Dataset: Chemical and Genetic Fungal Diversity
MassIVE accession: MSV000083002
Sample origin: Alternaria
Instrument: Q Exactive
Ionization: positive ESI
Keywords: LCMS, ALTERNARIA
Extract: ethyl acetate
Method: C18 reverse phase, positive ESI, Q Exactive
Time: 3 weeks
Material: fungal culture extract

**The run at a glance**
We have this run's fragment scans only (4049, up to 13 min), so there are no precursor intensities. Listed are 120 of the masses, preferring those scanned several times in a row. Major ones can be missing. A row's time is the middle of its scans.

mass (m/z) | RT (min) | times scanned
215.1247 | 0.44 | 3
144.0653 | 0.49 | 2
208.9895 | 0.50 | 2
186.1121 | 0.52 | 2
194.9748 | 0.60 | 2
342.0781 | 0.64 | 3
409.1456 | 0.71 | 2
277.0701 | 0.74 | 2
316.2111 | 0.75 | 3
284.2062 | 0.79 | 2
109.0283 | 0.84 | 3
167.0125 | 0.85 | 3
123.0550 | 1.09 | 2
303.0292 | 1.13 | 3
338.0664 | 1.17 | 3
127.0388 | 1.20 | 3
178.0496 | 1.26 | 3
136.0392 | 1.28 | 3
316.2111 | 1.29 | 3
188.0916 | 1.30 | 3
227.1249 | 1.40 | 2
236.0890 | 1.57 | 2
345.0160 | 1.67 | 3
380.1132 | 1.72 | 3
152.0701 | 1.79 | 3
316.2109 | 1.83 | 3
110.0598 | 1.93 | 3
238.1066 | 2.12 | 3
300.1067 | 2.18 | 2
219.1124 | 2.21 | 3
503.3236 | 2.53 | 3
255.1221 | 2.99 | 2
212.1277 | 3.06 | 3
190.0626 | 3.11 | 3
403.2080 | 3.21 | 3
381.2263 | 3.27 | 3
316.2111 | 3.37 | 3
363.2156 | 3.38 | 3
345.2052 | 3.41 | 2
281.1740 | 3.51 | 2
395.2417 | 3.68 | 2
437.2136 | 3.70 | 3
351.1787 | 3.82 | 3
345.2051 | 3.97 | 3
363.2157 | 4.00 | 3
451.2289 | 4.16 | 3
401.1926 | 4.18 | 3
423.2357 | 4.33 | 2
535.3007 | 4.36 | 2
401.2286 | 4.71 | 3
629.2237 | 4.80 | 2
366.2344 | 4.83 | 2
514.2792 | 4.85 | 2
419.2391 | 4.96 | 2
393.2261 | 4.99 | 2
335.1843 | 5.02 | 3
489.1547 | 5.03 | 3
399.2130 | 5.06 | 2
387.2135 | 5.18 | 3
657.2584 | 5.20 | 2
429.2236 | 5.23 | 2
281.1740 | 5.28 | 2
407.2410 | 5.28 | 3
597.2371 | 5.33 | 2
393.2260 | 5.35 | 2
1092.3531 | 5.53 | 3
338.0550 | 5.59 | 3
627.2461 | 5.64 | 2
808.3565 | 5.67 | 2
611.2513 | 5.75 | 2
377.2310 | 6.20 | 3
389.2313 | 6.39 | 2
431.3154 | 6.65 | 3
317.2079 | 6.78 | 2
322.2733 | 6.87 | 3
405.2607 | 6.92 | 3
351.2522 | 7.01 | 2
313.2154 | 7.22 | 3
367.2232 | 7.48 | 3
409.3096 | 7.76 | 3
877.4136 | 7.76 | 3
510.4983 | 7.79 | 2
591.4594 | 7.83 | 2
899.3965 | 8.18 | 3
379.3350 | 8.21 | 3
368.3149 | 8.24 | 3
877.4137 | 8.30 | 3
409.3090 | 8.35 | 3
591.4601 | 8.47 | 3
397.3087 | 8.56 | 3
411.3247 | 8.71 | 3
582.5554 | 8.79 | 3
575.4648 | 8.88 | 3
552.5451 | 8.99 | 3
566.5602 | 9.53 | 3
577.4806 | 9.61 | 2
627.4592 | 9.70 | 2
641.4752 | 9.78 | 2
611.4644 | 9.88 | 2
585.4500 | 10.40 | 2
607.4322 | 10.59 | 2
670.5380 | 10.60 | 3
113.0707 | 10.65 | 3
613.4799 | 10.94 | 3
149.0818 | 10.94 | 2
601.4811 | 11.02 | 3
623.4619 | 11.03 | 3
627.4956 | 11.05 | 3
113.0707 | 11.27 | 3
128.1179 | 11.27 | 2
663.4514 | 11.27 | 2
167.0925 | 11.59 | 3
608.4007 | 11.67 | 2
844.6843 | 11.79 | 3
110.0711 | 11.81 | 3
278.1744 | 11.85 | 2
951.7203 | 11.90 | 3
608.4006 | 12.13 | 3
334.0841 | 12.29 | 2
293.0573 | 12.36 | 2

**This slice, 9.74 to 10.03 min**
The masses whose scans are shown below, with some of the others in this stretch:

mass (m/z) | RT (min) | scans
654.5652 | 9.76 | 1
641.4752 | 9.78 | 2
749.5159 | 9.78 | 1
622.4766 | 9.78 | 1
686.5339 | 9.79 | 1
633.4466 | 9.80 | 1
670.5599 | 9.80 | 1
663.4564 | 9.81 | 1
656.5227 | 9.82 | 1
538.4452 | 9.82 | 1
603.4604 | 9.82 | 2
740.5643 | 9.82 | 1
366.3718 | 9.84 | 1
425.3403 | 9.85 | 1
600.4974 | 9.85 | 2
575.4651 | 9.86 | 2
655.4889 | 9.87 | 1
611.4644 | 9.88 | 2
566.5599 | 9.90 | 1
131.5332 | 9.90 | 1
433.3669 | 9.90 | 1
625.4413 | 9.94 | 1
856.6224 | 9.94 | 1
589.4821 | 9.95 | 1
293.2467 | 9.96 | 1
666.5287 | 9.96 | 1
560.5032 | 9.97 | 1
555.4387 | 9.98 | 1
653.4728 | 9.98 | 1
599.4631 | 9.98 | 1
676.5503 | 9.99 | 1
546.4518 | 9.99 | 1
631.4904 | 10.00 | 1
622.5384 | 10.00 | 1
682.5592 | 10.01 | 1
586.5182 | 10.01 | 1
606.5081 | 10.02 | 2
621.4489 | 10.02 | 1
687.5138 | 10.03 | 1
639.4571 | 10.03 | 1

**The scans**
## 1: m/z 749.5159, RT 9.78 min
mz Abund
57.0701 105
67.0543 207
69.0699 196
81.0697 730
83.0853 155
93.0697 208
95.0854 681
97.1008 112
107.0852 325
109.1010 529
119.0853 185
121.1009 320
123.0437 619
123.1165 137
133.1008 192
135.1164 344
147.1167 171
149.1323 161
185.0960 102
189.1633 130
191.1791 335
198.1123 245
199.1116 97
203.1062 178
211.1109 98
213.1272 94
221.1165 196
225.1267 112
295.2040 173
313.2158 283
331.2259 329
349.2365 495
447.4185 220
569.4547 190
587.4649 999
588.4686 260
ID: Losses from the precursor: C6H10O5 to 587.4649, C6H12O6 to 569.4547. Low-mass fragments fit 149.1323 C11H17+, 147.1167 C11H15+, 135.1164 C10H15+, 133.1008 C10H13+, 123.1165 C9H15+, 123.0437 C7H7O2+, 119.0853 C9H11+, 109.1010 C8H13+, 107.0852 C8H11+, 97.1008 C7H13+, 95.0854 C7H11+, 93.0697 C7H9+, 83.0853 C6H11+, 81.0697 C6H9+, 69.0699 C5H9+, 67.0543 C5H7+, 57.0701 C4H9+. Formula: undetermined. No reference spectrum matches.

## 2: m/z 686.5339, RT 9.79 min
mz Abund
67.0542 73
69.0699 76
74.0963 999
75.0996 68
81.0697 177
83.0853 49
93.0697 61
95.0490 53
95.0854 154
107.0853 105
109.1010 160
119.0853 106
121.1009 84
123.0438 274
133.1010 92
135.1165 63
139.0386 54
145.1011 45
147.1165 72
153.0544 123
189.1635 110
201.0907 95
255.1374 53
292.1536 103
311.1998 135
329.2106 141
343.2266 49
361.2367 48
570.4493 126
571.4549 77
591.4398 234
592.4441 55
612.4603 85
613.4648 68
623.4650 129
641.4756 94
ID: Formula candidates: C42H72NO6+, score 0.89. If C42H72NO6+: fragment formulas: 641.4756 C40H65O6+, 623.4650 C40H63O5+, 612.4603 C38H62NO5+, 591.4398 C39H59O4+, 570.4493 C36H60NO4+, 361.2367 C22H33O4+, 343.2266 C22H31O3+, 329.2106 C21H29O3+, 311.1998 C21H27O2+, 292.1536 C16H22NO4+, 255.1374 C17H19O2+, 201.0907 C13H13O2+, 189.1635 C14H21+, 153.0544 C8H9O3+, 147.1165 C11H15+, 145.1011 C11H13+, 139.0386 C7H7O3+, 135.1165 C10H15+, 133.1010 C10H13+, 123.0438 C7H7O2+, 119.0853 C9H11+, 109.1010 C8H13+, 107.0853 C8H11+, 95.0854 C7H11+, 95.0490 C6H7O+, 93.0697 C7H9+, 83.0853 C6H11+, 81.0697 C6H9+, 69.0699 C5H9+, 67.0542 C5H7+. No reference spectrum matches.

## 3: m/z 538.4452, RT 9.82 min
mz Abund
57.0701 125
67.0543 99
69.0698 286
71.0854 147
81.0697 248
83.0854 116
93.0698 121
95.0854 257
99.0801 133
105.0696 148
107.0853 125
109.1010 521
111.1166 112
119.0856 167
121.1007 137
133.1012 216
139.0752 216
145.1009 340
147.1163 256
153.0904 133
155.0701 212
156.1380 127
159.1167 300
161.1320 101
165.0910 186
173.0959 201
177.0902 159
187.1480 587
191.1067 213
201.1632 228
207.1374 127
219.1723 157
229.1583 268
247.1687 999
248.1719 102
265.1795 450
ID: Composition C32H60NO5+; not identified further.
Peak formulas, by exact mass:
- 57.0701: C4H9+
- 67.0543: C5H7+
- 69.0698: C5H9+
- 71.0854: C5H11+
- 81.0697: C6H9+
- 83.0854: C6H11+
- 93.0698: C7H9+
- 95.0854: C7H11+
- 99.0801: C6H11O+
- 105.0696: C8H9+
- 107.0853: C8H11+
- 109.1010: C8H13+
- 111.1166: C8H15+
- 119.0856: C9H11+
- 133.1012: C10H13+
- 139.0752: C8H11O2+
- 145.1009: C11H13+
- 147.1163: C11H15+
- 153.0904: C9H13O2+
- 155.0701: C8H11O3+
- 156.1380: C9H18NO+
- 159.1167: C12H15+
- 161.1320: C12H17+
- 165.0910: C10H13O2+
- 173.0959: C12H13O+
- 177.0902: C11H13O2+
- 187.1480: C14H19+
- 191.1067: C12H15O2+
- 201.1632: C15H21+
- 207.1374: C13H19O2+
- 229.1583: C16H21O+
- 247.1687: C16H23O2+
- 265.1795: C16H25O3+

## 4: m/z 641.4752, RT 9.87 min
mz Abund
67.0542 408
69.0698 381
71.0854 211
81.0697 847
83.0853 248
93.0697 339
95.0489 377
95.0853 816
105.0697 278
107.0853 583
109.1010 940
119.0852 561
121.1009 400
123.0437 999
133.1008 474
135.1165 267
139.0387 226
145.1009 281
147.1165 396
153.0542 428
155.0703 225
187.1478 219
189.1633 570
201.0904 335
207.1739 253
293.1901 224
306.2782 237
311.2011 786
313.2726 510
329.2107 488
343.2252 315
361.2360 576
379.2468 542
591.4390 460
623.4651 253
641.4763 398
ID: Best ion formula, uncertain: C40H65O6+.
Peak formulas, by exact mass:
- 67.0542: C5H7+
- 69.0698: C5H9+
- 71.0854: C5H11+
- 81.0697: C6H9+
- 83.0853: C6H11+
- 93.0697: C7H9+
- 95.0489: C6H7O+
- 95.0853: C7H11+
- 105.0697: C8H9+
- 107.0853: C8H11+
- 109.1010: C8H13+
- 119.0852: C9H11+
- 123.0437: C7H7O2+
- 133.1008: C10H13+
- 135.1165: C10H15+
- 139.0387: C7H7O3+
- 145.1009: C11H13+
- 147.1165: C11H15+
- 153.0542: C8H9O3+
- 155.0703: C8H11O3+
- 187.1478: C14H19+
- 189.1633: C14H21+
- 201.0904: C13H13O2+
- 207.1739: C14H23O+
- 293.1901: C21H25O+
- 313.2726: C19H37O3+
- 329.2107: C21H29O3+
- 343.2252: C22H31O3+
- 361.2360: C22H33O4+
- 379.2468: C22H35O5+
- 591.4390: C39H59O4+
- 623.4651: C40H63O5+ (H2O lost)
- 641.4763: C40H65O6+ precursor

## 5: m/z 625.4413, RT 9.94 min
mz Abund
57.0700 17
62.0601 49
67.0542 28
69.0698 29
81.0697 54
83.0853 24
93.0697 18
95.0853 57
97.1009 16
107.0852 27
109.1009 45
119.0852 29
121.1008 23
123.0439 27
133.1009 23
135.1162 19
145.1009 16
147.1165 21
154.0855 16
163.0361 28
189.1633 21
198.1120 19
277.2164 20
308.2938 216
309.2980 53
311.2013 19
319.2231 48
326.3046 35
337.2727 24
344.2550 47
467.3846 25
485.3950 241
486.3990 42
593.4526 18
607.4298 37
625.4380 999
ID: C34H61N2O8+ fits the precursor's mass; [M+H]+ of C34H60N2O8. Structure not assigned.
Peak formulas, by exact mass:
- 57.0700: C4H9+
- 62.0601: C2H8NO+
- 67.0542: C5H7+
- 69.0698: C5H9+
- 81.0697: C6H9+
- 83.0853: C6H11+
- 93.0697: C7H9+
- 95.0853: C7H11+
- 97.1009: C7H13+
- 107.0852: C8H11+
- 109.1009: C8H13+
- 119.0852: C9H11+
- 123.0439: C7H7O2+
- 133.1009: C10H13+
- 135.1162: C10H15+
- 145.1009: C11H13+
- 147.1165: C11H15+
- 154.0855: C8H12NO2+
- 189.1633: C14H21+
- 198.1120: C10H16NO3+
- 277.2164: C18H29O2+
- 308.2938: C20H38NO+
- 319.2231: C15H31N2O5+
- 326.3046: C20H40NO2+
- 337.2727: C21H37O3+
- 467.3846: C27H51N2O4+
- 485.3950: C27H53N2O5+
- 607.4298: C34H59N2O7+ (H2O lost)
- 625.4380: C34H61N2O8+ precursor

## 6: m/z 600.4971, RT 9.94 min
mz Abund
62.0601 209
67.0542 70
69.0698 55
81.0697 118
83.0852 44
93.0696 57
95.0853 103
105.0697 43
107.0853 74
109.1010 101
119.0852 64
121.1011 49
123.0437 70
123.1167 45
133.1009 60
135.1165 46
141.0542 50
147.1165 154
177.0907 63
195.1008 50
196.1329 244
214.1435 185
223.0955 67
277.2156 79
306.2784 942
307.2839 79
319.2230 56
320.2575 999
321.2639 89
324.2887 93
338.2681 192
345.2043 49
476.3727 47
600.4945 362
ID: Formula only (level 4): ion C38H66NO4+; adduct uncertain.
Peak formulas, by exact mass:
- 67.0542: C5H7+
- 69.0698: C5H9+
- 81.0697: C6H9+
- 83.0852: C6H11+
- 93.0696: C7H9+
- 95.0853: C7H11+
- 105.0697: C8H9+
- 107.0853: C8H11+
- 109.1010: C8H13+
- 119.0852: C9H11+
- 123.0437: C7H7O2+
- 123.1167: C9H15+
- 133.1009: C10H13+
- 135.1165: C10H15+
- 141.0542: C7H9O3+
- 147.1165: C11H15+
- 177.0907: C11H13O2+
- 195.1008: C11H15O3+
- 196.1329: C11H18NO2+
- 214.1435: C11H20NO3+
- 223.0955: C12H15O4+
- 277.2156: C18H29O2+
- 306.2784: C20H36NO+
- 320.2575: C20H34NO2+
- 324.2887: C20H38NO2+
- 338.2681: C20H36NO3+
- 345.2043: C21H29O4+
- 476.3727: C29H50NO4+
- 600.4945: C38H66NO4+ precursor

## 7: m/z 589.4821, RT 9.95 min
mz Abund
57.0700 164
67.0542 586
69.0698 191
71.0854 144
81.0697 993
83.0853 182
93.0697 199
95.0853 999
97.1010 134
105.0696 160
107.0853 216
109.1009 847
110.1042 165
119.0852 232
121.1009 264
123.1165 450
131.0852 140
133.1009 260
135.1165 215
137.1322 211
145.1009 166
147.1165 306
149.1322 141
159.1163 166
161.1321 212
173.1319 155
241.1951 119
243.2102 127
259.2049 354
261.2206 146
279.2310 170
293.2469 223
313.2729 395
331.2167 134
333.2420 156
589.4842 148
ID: Best formula C37H64O5 as [M+H]+; not identified further.
Peak formulas, by exact mass:
- 57.0700: C4H9+
- 67.0542: C5H7+
- 69.0698: C5H9+
- 71.0854: C5H11+
- 81.0697: C6H9+
- 83.0853: C6H11+
- 93.0697: C7H9+
- 95.0853: C7H11+
- 97.1010: C7H13+
- 105.0696: C8H9+
- 107.0853: C8H11+
- 109.1009: C8H13+
- 119.0852: C9H11+
- 123.1165: C9H15+
- 131.0852: C10H11+
- 133.1009: C10H13+
- 135.1165: C10H15+
- 137.1322: C10H17+
- 145.1009: C11H13+
- 147.1165: C11H15+
- 149.1322: C11H17+
- 159.1163: C12H15+
- 161.1321: C12H17+
- 173.1319: C13H17+
- 241.1951: C18H25+
- 243.2102: C18H27+
- 259.2049: C18H27O+
- 261.2206: C18H29O+
- 279.2310: C18H31O2+
- 293.2469: C19H33O2+
- 313.2729: C19H37O3+
- 333.2420: C21H33O3+
- 589.4842: C37H65O5+ precursor

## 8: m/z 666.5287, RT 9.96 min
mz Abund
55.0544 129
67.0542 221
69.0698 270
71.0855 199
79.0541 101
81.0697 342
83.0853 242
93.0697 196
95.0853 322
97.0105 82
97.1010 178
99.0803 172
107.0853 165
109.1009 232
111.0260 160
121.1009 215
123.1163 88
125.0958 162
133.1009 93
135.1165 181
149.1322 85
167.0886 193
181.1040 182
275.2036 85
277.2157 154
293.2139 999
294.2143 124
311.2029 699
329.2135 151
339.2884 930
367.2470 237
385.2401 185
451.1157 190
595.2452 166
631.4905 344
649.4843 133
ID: Best ion formula, uncertain: C39H72NO7+. This ion alone may not settle the call.
Peak formulas, by exact mass:
- 55.0544: C4H7+
- 67.0542: C5H7+
- 69.0698: C5H9+
- 71.0855: C5H11+
- 79.0541: C6H7+
- 81.0697: C6H9+
- 83.0853: C6H11+
- 93.0697: C7H9+
- 95.0853: C7H11+
- 97.1010: C7H13+
- 99.0803: C6H11O+
- 107.0853: C8H11+
- 109.1009: C8H13+
- 123.1163: C9H15+
- 125.0958: C8H13O+
- 133.1009: C10H13+
- 135.1165: C10H15+
- 149.1322: C11H17+
- 277.2157: C18H29O2+
- 293.2139: C21H27N+•
- 329.2135: C24H27N+•
- 339.2884: C21H39O3+
- 367.2470: C21H35O5+
- 631.4905: C39H67O6+ (H2O + NH3 lost)

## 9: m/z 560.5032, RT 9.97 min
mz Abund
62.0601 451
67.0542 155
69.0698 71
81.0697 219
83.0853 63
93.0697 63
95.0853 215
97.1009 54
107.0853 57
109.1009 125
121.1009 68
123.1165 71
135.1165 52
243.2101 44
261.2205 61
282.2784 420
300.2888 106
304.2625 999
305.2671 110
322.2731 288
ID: Best ion formula, uncertain: C36H66NO3+. This scan alone may not settle the call.
Peak formulas, by exact mass:
- 62.0601: C2H8NO+
- 67.0542: C5H7+
- 69.0698: C5H9+
- 81.0697: C6H9+
- 83.0853: C6H11+
- 93.0697: C7H9+
- 95.0853: C7H11+
- 97.1009: C7H13+
- 107.0853: C8H11+
- 109.1009: C8H13+
- 123.1165: C9H15+
- 135.1165: C10H15+
- 243.2101: C18H27+
- 261.2205: C18H29O+
- 282.2784: C18H36NO+
- 300.2888: C18H38NO2+
- 304.2625: C20H34NO+
- 322.2731: C20H36NO2+

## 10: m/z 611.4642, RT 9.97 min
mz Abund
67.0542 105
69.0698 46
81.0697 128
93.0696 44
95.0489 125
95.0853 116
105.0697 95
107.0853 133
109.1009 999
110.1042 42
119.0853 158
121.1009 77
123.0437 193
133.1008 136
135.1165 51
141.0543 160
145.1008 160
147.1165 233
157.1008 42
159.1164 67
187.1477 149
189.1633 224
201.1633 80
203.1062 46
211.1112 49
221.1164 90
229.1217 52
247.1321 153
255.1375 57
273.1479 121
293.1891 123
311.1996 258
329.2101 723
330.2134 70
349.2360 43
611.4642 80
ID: Comes out with scan 7, and the two masses fit one molecule, C37H64O5, as [M+H]+ there and [M+Na]+ here. Going by this scan only: Best ion formula, uncertain: C39H63O5+. This ion alone may not settle the call.
Peak formulas, by exact mass:
- 67.0542: C5H7+
- 69.0698: C5H9+
- 81.0697: C6H9+
- 93.0696: C7H9+
- 95.0489: C6H7O+
- 95.0853: C7H11+
- 105.0697: C8H9+
- 107.0853: C8H11+
- 109.1009: C8H13+
- 119.0853: C9H11+
- 123.0437: C7H7O2+
- 133.1008: C10H13+
- 135.1165: C10H15+
- 141.0543: C7H9O3+
- 145.1008: C11H13+
- 147.1165: C11H15+
- 157.1008: C12H13+
- 159.1164: C12H15+
- 187.1477: C14H19+
- 189.1633: C14H21+
- 201.1633: C15H21+
- 203.1062: C13H15O2+
- 211.1112: C15H15O+
- 221.1164: C13H17O3+
- 229.1217: C15H17O2+
- 247.1321: C15H19O3+
- 255.1375: C17H19O2+
- 273.1479: C17H21O3+
- 293.1891: C21H25O+
- 311.1996: C21H27O2+
- 329.2101: C21H29O3+
- 349.2360: C21H33O4+
- 611.4642: C39H63O5+ precursor

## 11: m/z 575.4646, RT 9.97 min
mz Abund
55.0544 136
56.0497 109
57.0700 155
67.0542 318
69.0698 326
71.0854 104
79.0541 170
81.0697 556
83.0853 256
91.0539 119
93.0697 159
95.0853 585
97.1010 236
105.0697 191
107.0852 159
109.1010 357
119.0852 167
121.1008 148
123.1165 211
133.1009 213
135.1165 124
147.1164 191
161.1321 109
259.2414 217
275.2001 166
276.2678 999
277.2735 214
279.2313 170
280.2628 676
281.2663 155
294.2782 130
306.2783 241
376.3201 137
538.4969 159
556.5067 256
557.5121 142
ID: Best ion formula, uncertain: C36H63O5+. This scan alone may not settle the call.
Peak formulas, by exact mass:
- 55.0544: C4H7+
- 57.0700: C4H9+
- 67.0542: C5H7+
- 69.0698: C5H9+
- 71.0854: C5H11+
- 79.0541: C6H7+
- 81.0697: C6H9+
- 83.0853: C6H11+
- 91.0539: C7H7+
- 93.0697: C7H9+
- 95.0853: C7H11+
- 97.1010: C7H13+
- 105.0697: C8H9+
- 107.0852: C8H11+
- 109.1010: C8H13+
- 119.0852: C9H11+
- 123.1165: C9H15+
- 133.1009: C10H13+
- 135.1165: C10H15+
- 147.1164: C11H15+
- 161.1321: C12H17+
- 259.2414: C19H31+
- 275.2001: C18H27O2+
- 279.2313: C18H31O2+

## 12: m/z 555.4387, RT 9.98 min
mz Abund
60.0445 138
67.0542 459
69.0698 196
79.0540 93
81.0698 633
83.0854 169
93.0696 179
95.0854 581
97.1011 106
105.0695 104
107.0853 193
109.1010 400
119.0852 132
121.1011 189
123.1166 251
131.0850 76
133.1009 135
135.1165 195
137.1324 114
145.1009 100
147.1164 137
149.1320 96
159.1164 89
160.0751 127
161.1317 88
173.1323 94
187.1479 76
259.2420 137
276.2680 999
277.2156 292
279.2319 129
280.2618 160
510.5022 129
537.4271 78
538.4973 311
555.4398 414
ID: Low-mass fragments fit 173.1323 C13H17+, 161.1317 C12H17+, 159.1164 C12H15+, 149.1320 C11H17+, 147.1164 C11H15+, 145.1009 C11H13+, 137.1324 C10H17+, 135.1165 C10H15+, 133.1009 C10H13+, 131.0850 C10H11+, 123.1166 C9H15+, 119.0852 C9H11+, 109.1010 C8H13+, 107.0853 C8H11+, 105.0695 C8H9+, 97.1011 C7H13+, 95.0854 C7H11+, 93.0696 C7H9+, 83.0854 C6H11+, 81.0698 C6H9+, 79.0540 C6H7+, 69.0698 C5H9+, 67.0542 C5H7+, 60.0445 C2H6NO+. Formula: undetermined. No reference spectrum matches.

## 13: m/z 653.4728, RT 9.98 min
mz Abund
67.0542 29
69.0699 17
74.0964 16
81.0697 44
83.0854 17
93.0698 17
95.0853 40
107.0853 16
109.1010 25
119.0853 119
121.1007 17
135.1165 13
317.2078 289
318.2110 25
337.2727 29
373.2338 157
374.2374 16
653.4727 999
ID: Ion C39H66NaO6+, likely [M+Na]+ of C39H66O6; structure open.
Peak formulas, by exact mass:
- 67.0542: C5H7+
- 69.0699: C5H9+
- 81.0697: C6H9+
- 83.0854: C6H11+
- 93.0698: C7H9+
- 95.0853: C7H11+
- 107.0853: C8H11+
- 109.1010: C8H13+
- 119.0853: C9H11+
- 135.1165: C10H15+
- 317.2078: C18H30NaO3+
- 337.2727: C21H37O3+
- 373.2338: C21H34NaO4+
- 653.4727: C39H66NaO6+ precursor

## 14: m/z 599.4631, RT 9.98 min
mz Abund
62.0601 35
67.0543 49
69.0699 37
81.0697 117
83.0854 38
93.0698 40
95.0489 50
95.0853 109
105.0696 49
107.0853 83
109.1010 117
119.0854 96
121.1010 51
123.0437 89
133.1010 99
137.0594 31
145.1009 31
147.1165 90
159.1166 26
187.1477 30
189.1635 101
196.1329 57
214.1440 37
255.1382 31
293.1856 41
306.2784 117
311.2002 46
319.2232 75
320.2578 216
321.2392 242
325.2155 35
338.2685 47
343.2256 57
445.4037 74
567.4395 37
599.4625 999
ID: Best ion formula, uncertain: C36H64NaO5+.
Peak formulas, by exact mass:
- 67.0543: C5H7+
- 69.0699: C5H9+
- 81.0697: C6H9+
- 83.0854: C6H11+
- 93.0698: C7H9+
- 95.0489: C6H7O+
- 95.0853: C7H11+
- 105.0696: C8H9+
- 107.0853: C8H11+
- 109.1010: C8H13+
- 119.0854: C9H11+
- 123.0437: C7H7O2+
- 133.1010: C10H13+
- 137.0594: C8H9O2+
- 145.1009: C11H13+
- 147.1165: C11H15+
- 159.1166: C12H15+
- 187.1477: C14H19+
- 189.1635: C14H21+
- 255.1382: C17H19O2+
- 311.2002: C21H27O2+
- 319.2232: C18H32NaO3+
- 321.2392: C18H34NaO3+
- 325.2155: C22H29O2+
- 445.4037: C30H53O2+
- 599.4625: C36H64NaO5+ precursor

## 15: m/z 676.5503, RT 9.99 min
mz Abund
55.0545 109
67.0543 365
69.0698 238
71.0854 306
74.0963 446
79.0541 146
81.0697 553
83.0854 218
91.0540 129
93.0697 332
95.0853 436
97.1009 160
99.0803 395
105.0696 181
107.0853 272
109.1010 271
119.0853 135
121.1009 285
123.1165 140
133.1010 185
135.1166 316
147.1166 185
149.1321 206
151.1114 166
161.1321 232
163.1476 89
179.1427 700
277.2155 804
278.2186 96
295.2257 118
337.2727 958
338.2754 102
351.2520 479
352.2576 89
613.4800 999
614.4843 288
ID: Formula candidates: C41H74NO6+, score 0.77. If C41H74NO6+: assigned ions: 613.4800 C39H65O5+, 351.2520 C21H35O4+, 337.2727 C21H37O3+, 295.2257 C18H31O3+, 277.2155 C18H29O2+, 179.1427 C12H19O+, 163.1476 C12H19+, 161.1321 C12H17+, 151.1114 C10H15O+, 149.1321 C11H17+, 147.1166 C11H15+, 135.1166 C10H15+, 133.1010 C10H13+, 123.1165 C9H15+, 119.0853 C9H11+, 109.1010 C8H13+, 107.0853 C8H11+, 105.0696 C8H9+, 99.0803 C6H11O+, 97.1009 C7H13+, 95.0853 C7H11+, 93.0697 C7H9+, 91.0540 C7H7+, 83.0854 C6H11+, 81.0697 C6H9+, 79.0541 C6H7+, 71.0854 C5H11+, 69.0698 C5H9+, 67.0543 C5H7+, 55.0545 C4H7+. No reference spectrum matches.

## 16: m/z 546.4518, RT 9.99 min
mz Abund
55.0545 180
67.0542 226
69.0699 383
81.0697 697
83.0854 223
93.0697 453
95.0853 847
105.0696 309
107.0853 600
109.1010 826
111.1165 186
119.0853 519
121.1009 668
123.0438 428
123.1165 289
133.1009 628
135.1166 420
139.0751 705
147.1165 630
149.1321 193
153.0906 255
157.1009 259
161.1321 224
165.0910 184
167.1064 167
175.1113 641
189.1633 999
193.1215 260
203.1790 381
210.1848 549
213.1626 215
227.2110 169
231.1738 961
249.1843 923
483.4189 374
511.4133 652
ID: Best ion formula, uncertain: C34H60NO4+. This scan alone may not settle the call.
Peak formulas, by exact mass:
- 55.0545: C4H7+
- 67.0542: C5H7+
- 69.0699: C5H9+
- 81.0697: C6H9+
- 83.0854: C6H11+
- 93.0697: C7H9+
- 95.0853: C7H11+
- 105.0696: C8H9+
- 107.0853: C8H11+
- 109.1010: C8H13+
- 111.1165: C8H15+
- 119.0853: C9H11+
- 123.0438: C7H7O2+
- 123.1165: C9H15+
- 133.1009: C10H13+
- 135.1166: C10H15+
- 139.0751: C8H11O2+
- 147.1165: C11H15+
- 149.1321: C11H17+
- 153.0906: C9H13O2+
- 157.1009: C12H13+
- 161.1321: C12H17+
- 165.0910: C10H13O2+
- 167.1064: C10H15O2+
- 175.1113: C12H15O+
- 189.1633: C14H21+
- 193.1215: C12H17O2+
- 203.1790: C15H23+
- 210.1848: C13H24NO+
- 213.1626: C16H21+
- 231.1738: C16H23O+
- 249.1843: C16H25O2+
- 483.4189: C33H55O2+ (CH5NO2 lost)
- 511.4133: C34H55O3+ (H2O + NH3 lost)

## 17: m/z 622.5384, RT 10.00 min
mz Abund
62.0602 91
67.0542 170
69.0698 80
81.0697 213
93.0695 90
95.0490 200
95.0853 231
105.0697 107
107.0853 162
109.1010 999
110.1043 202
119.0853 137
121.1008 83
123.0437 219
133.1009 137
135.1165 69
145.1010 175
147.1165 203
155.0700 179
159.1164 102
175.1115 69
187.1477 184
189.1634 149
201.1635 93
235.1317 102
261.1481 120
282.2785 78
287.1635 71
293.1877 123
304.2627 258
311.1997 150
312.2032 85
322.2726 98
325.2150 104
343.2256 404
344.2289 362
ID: Composition C38H72NO5+; not identified further. This scan alone may not settle the call.
Peak formulas, by exact mass:
- 67.0542: C5H7+
- 69.0698: C5H9+
- 81.0697: C6H9+
- 93.0695: C7H9+
- 95.0490: C6H7O+
- 95.0853: C7H11+
- 105.0697: C8H9+
- 107.0853: C8H11+
- 109.1010: C8H13+
- 119.0853: C9H11+
- 123.0437: C7H7O2+
- 133.1009: C10H13+
- 135.1165: C10H15+
- 145.1010: C11H13+
- 147.1165: C11H15+
- 155.0700: C8H11O3+
- 159.1164: C12H15+
- 175.1115: C12H15O+
- 187.1477: C14H19+
- 189.1634: C14H21+
- 201.1635: C15H21+
- 235.1317: C14H19O3+
- 261.1481: C16H21O3+
- 282.2785: C18H36NO+
- 287.1635: C18H23O3+
- 304.2627: C20H34NO+
- 311.1997: C21H27O2+
- 322.2726: C20H36NO2+
- 325.2150: C22H29O2+

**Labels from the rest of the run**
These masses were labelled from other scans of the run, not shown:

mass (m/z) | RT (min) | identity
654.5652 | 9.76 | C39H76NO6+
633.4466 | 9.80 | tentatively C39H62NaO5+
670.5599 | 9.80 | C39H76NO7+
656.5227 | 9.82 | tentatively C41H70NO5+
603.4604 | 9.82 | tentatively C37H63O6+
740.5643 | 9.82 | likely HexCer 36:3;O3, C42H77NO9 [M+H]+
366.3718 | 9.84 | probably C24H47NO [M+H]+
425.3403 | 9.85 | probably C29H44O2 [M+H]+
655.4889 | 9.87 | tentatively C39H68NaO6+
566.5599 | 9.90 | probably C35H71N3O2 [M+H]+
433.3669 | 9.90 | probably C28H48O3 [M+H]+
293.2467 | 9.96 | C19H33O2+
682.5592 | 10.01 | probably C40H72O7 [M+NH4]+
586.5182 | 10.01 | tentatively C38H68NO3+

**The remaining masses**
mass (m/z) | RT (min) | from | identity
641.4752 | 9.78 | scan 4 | tentatively C40H65O6+
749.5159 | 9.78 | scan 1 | unknown
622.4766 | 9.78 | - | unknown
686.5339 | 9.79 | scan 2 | unknown
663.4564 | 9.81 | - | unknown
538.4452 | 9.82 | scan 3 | C32H60NO5+
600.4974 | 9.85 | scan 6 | C38H66NO4+
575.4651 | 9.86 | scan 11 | tentatively C36H63O5+
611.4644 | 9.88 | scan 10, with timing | tentatively C39H63O5+, though it may just be [M+Na]+ of the molecule that gives 589.4821 (C37H64O5)
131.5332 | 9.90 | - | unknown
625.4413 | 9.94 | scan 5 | probably C34H60N2O8 [M+H]+
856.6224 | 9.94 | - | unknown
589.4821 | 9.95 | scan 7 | probably C37H64O5 [M+H]+
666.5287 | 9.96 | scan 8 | tentatively C39H72NO7+
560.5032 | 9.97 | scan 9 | tentatively C36H66NO3+
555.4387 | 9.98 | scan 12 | unknown
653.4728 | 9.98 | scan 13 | probably C39H66O6 [M+Na]+
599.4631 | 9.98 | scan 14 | tentatively C36H64NaO5+
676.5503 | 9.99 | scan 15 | unknown
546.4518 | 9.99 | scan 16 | tentatively C34H60NO4+
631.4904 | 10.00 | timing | probably [M+H]+ of the molecule that gives 653.4728 (C39H66O6)
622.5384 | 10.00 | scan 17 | probably C38H72NO5+
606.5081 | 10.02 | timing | probably [M+NH4]+ of the molecule that gives 589.4821 (C37H64O5)
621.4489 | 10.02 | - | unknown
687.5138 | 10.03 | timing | probably [M+Na]+ of the molecule that gives 682.5592 (C40H72O7)
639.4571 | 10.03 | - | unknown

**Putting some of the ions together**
- At 9.95 min, 2 masses probably come from one molecule, C37H64O5: 589.4821 [M+H]+ and 606.5081 [M+NH4]+.
- At 9.98 min, 2 masses probably come from one molecule, C39H66O6: 653.4728 [M+Na]+ and 631.4904 [M+H]+.
- At 10.01 min, 2 masses probably come from one molecule, C40H72O7: 682.5592 [M+NH4]+ and 687.5138 [M+Na]+.